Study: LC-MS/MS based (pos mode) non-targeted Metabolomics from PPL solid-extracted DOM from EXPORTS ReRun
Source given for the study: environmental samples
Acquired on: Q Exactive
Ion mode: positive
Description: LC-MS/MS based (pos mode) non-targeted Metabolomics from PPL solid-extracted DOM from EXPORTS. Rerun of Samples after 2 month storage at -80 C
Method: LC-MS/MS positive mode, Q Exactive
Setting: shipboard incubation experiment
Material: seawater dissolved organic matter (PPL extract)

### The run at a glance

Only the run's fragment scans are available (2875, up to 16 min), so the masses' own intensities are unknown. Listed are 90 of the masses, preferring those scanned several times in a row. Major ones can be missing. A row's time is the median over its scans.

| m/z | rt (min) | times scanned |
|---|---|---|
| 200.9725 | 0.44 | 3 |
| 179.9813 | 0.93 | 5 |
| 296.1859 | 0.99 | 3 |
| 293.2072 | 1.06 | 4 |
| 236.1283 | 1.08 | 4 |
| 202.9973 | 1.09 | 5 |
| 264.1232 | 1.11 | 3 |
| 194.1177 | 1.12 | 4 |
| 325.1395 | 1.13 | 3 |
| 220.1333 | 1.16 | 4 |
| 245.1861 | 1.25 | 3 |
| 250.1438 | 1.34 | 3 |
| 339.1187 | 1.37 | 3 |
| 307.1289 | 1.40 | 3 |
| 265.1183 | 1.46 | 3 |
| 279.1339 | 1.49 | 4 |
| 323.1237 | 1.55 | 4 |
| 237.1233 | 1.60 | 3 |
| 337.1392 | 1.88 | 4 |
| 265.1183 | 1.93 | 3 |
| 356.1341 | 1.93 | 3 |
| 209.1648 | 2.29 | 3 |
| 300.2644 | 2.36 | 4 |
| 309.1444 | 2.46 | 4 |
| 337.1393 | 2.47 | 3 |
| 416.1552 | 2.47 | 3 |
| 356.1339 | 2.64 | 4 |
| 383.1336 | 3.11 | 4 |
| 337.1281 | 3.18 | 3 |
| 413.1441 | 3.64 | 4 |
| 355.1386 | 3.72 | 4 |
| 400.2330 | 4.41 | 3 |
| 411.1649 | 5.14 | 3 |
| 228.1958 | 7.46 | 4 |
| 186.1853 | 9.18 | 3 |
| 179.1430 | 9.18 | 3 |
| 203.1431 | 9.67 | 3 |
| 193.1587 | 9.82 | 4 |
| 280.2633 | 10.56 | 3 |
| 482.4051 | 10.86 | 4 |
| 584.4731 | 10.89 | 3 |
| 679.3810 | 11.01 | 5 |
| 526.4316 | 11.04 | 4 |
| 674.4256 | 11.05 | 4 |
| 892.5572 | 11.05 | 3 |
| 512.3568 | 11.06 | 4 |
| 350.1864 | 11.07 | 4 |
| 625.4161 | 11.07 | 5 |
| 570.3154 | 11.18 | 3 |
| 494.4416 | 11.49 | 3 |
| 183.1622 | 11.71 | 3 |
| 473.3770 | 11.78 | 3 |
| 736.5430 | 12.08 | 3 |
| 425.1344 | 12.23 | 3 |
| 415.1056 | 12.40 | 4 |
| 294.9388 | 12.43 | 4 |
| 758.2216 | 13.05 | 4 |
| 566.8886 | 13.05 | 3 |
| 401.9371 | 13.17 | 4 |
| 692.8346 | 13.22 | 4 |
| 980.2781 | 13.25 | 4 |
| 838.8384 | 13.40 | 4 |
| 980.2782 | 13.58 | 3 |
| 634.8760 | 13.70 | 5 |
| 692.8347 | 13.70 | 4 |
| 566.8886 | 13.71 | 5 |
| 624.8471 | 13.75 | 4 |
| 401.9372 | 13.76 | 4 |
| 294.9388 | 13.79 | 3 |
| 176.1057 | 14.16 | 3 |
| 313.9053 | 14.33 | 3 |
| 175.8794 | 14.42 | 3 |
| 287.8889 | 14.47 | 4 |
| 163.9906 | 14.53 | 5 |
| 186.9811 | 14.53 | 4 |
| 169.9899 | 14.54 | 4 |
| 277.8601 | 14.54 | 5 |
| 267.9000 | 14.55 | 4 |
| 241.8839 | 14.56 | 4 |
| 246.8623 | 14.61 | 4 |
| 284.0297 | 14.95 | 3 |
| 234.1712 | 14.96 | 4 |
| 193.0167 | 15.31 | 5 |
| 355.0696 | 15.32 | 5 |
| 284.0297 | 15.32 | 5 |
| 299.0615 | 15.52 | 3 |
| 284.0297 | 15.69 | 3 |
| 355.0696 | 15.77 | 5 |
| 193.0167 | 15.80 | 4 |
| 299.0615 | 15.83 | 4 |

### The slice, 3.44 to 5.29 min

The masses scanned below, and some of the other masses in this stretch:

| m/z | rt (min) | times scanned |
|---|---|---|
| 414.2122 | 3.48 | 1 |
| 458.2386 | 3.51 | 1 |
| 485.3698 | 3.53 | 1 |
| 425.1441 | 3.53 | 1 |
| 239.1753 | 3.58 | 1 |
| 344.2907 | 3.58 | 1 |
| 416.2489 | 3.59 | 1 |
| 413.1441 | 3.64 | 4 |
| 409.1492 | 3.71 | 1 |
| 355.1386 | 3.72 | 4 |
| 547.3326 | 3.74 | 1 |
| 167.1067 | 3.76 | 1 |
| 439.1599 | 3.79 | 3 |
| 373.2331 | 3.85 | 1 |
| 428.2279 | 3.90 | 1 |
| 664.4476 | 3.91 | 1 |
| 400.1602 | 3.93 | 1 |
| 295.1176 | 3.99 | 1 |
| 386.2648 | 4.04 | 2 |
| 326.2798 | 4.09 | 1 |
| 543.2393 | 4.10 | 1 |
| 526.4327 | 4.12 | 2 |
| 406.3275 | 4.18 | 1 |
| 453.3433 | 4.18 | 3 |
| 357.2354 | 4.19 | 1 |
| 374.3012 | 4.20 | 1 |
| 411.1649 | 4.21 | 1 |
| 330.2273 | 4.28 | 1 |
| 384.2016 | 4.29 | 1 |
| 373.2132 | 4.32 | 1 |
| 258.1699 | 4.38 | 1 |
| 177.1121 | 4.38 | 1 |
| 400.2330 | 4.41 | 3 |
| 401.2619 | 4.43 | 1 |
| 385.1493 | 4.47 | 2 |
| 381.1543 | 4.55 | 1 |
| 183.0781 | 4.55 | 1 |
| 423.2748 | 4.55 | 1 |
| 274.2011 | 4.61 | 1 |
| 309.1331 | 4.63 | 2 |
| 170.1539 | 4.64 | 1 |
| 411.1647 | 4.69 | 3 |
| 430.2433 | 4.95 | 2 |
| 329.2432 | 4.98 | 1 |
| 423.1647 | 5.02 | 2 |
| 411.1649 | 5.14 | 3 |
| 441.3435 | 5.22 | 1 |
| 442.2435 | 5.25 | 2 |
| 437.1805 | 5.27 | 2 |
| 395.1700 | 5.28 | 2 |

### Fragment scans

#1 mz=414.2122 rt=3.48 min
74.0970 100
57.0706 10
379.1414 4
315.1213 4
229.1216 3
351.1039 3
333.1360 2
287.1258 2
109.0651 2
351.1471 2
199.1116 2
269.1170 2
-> Tentative composition C20H32NO8+. The call may need more than this one scan. Confidence 0.65.
Peak assignments:
- 57.0706: C4H9+

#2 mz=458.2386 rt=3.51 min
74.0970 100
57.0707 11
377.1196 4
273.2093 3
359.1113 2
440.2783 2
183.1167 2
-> Candidate ion formulas, none certain: C22H36NO9+, score 0.35. Low-mass fragments fit 74.0970 C4H12N+.

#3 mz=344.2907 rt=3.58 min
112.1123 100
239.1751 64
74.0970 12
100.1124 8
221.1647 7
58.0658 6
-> Tentative composition C18H38N3O3+. Another ion of the same compound would help confirm this. Confidence 0.88.
Peak assignments:
- 58.0658: C3H8N+
- 74.0970: C4H12N+
- 100.1124: C6H14N+
- 112.1123: C7H14N+

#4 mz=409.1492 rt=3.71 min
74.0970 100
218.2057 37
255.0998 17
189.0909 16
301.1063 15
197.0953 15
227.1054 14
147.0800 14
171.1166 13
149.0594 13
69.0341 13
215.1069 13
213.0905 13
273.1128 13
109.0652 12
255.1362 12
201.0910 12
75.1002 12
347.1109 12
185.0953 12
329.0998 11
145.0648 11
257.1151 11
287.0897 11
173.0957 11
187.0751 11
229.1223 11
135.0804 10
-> Ion formula C20H25O9+; adduct and structure open. A better scan would help confirm this.

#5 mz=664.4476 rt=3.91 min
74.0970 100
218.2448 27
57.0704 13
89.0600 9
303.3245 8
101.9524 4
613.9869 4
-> Low-mass fragments fit 89.0600 C4H9O2+, 74.0970 C4H12N+, 57.0704 C4H9+.

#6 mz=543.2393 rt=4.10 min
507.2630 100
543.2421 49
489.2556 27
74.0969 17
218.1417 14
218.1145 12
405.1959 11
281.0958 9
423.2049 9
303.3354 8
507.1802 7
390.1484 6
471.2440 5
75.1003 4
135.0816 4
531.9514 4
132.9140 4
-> Losses from the precursor: HCl to 507.2630. Low-mass fragments fit 74.0969 C4H12N+.

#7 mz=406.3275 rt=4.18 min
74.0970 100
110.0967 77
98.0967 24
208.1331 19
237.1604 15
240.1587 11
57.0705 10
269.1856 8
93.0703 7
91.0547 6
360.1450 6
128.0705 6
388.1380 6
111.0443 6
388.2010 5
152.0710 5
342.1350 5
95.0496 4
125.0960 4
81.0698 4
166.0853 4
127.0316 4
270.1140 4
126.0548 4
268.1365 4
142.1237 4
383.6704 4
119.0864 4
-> Candidate ion formulas, none certain: C20H44N3O5+, score 0.47. Low-mass fragments fit 128.0705 C6H10NO2+, 111.0443 C6H7O2+, 110.0967 C7H12N+, 98.0967 C6H12N+, 93.0703 C7H9+, 91.0547 C7H7+, 74.0970 C4H12N+, 57.0705 C4H9+.

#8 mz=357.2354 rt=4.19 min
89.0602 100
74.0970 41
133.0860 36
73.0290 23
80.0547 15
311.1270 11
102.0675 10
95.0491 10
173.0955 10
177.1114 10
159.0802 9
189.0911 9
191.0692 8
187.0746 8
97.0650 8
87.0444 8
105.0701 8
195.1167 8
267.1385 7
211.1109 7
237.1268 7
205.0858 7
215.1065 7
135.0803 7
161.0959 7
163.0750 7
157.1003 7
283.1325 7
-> Low-mass fragments fit 135.0803 C9H11O+, 133.0860 C6H13O3+, 105.0701 C8H9+, 97.0650 C6H9O+, 95.0491 C6H7O+, 89.0602 C4H9O2+, 87.0444 C4H7O2+, 74.0970 C4H12N+, 73.0290 C3H5O2+. Often a marker: 133.0860 (polyethylene glycol unit), 89.0602 (polyethylene glycol unit); isomers are possible.

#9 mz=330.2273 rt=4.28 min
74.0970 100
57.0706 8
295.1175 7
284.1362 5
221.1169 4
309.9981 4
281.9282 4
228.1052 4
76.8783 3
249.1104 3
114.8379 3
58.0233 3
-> Tentative composition C17H32NO5+. Another ion of the same compound would help confirm this. Confidence 0.80.
Peak assignments:
- 57.0706: C4H9+
- 74.0970: C4H12N+

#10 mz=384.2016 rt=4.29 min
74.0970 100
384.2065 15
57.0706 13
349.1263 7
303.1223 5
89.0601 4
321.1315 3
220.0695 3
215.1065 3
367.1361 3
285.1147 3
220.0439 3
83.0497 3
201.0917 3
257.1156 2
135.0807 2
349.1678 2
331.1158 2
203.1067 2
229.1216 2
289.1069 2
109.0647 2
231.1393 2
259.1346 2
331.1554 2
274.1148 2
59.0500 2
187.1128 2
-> Tentative composition C19H30NO7+. Confidence 0.79.
Peak assignments:
- 57.0706: C4H9+
- 384.2065: C19H30NO7+ precursor

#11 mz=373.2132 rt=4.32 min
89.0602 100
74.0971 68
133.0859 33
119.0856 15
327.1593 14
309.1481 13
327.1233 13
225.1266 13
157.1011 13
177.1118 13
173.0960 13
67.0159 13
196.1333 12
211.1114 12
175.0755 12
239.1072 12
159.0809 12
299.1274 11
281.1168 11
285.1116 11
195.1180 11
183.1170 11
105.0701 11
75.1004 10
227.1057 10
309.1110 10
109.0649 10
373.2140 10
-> Low-mass fragments fit 173.0960 C12H13O+, 157.1011 C12H13+, 133.0859 C6H13O3+, 119.0856 C9H11+, 109.0649 C7H9O+, 105.0701 C8H9+, 89.0602 C4H9O2+, 74.0971 C4H12N+. Often a marker: 133.0859 (polyethylene glycol unit), 89.0602 (polyethylene glycol unit); isomers are possible.

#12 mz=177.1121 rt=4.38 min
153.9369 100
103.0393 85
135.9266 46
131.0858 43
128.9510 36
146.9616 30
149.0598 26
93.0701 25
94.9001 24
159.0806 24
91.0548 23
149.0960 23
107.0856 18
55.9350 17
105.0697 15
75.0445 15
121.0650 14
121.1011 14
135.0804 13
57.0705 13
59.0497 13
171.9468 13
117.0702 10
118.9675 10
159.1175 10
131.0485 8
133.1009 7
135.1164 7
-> Likely formula C8H16O4 ([M+H]+, ion C8H17O4+). Much of the strong signal is not assigned to this ion.

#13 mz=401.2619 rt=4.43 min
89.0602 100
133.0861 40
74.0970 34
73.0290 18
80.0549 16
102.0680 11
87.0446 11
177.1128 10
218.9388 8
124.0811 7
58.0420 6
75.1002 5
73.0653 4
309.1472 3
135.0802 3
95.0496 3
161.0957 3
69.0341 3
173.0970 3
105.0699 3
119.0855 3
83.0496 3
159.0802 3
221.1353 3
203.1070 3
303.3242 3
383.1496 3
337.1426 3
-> Low-mass fragments fit 133.0861 C6H13O3+, 89.0602 C4H9O2+, 87.0446 C4H7O2+, 74.0970 C4H12N+, 73.0290 C3H5O2+. Often a marker: 133.0861 (polyethylene glycol unit), 89.0602 (polyethylene glycol unit); isomers are possible.

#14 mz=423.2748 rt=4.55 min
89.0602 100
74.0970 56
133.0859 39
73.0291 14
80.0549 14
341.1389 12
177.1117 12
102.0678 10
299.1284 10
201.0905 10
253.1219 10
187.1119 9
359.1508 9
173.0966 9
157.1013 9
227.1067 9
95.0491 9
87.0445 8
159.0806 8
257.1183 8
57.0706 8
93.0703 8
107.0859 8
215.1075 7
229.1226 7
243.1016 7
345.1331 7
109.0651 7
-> Low-mass fragments fit 157.1013 C12H13+, 133.0859 C6H13O3+, 109.0651 C7H9O+, 107.0859 C8H11+, 95.0491 C6H7O+, 93.0703 C7H9+, 89.0602 C4H9O2+, 87.0445 C4H7O2+, 74.0970 C4H12N+, 73.0291 C3H5O2+. Often a marker: 133.0859 (polyethylene glycol unit), 89.0602 (polyethylene glycol unit); isomers are possible.

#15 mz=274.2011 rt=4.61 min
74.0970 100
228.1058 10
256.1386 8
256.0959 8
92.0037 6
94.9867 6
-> Tentative composition C14H28NO4+. Another ion of the same compound would help confirm this. Confidence 0.86.
Peak assignments:
- 74.0970: C4H12N+

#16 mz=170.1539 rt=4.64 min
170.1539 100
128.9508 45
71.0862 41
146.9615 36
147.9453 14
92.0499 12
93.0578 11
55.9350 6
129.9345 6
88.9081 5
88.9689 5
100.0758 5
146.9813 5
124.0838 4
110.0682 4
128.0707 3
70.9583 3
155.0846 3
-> Tentative composition C10H20NO+. Possibly formed in the source.

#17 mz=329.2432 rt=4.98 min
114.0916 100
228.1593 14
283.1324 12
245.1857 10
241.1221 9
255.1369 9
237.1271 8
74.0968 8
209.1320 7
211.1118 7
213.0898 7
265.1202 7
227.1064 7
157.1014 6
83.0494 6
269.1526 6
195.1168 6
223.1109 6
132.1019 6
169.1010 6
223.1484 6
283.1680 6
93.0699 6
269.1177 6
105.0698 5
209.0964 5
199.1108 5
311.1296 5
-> Tentative composition C17H33N2O4+. Confidence 0.71.
Peak assignments:
- 74.0968: C4H12N+
- 83.0494: C5H7O+
- 93.0699: C7H9+
- 105.0698: C8H9+
- 114.0916: C6H12NO+
- 132.1019: C6H14NO2+
- 157.1014: C12H13+
- 169.1010: C13H13+
- 228.1593: C12H22NO3+
- 245.1857: C12H25N2O3+

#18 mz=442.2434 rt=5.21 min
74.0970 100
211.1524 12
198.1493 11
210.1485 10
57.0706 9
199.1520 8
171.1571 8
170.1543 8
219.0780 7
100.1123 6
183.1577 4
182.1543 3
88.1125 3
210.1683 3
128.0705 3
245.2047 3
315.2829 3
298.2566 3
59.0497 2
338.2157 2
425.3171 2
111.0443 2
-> Low-mass fragments fit 170.1543 C10H20NO+, 100.1123 C6H14N+, 74.0970 C4H12N+.

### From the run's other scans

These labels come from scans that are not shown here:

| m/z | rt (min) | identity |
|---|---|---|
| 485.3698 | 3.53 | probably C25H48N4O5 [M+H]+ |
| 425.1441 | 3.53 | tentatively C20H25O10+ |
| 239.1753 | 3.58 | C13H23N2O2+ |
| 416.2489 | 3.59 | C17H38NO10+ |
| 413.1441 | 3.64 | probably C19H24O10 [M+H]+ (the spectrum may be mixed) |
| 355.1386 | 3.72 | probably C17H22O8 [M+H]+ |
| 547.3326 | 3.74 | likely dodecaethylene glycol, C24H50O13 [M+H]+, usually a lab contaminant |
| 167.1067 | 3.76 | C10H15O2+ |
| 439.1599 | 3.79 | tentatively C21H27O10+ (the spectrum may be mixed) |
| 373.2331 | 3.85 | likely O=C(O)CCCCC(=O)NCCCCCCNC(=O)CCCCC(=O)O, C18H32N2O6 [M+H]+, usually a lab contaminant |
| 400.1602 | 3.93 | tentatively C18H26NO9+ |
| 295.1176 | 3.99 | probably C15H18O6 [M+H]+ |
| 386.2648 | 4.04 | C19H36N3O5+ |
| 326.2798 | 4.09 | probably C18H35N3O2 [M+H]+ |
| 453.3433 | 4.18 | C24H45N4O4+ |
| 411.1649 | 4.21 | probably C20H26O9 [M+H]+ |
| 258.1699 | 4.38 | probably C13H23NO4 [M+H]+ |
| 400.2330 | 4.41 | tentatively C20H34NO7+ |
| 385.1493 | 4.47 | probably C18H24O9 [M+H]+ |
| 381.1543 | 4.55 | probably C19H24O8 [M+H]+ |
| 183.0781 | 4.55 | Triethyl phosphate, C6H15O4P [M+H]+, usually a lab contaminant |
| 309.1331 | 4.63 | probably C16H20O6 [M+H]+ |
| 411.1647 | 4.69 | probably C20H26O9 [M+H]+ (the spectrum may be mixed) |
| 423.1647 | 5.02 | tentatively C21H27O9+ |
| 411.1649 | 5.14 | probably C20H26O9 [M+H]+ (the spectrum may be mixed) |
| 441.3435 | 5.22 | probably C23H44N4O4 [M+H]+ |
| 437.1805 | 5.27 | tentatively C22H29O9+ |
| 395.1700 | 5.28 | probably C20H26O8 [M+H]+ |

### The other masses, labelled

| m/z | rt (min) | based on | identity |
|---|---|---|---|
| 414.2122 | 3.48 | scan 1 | tentatively C20H32NO8+ |
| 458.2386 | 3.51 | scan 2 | unlabelled |
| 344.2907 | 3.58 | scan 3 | tentatively C18H38N3O3+ |
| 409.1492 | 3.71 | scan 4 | probably C20H25O9+ |
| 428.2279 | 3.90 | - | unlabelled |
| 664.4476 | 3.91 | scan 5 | unlabelled |
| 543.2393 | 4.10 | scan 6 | unlabelled |
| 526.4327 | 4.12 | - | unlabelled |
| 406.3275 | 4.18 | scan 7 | unlabelled |
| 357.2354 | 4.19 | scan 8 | unlabelled |
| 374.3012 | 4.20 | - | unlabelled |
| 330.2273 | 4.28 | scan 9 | tentatively C17H32NO5+ |
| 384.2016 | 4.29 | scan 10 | tentatively C19H30NO7+ |
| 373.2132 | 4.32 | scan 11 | unlabelled |
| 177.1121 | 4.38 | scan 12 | probably C8H16O4 [M+H]+ (the spectrum may be mixed) |
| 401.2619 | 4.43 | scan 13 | unlabelled |
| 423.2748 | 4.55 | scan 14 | unlabelled |
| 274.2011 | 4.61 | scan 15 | tentatively C14H28NO4+ |
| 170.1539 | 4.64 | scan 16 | tentatively C10H20NO+ |
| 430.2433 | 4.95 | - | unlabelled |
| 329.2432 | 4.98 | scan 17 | tentatively C17H33N2O4+ |
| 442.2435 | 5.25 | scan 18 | unlabelled |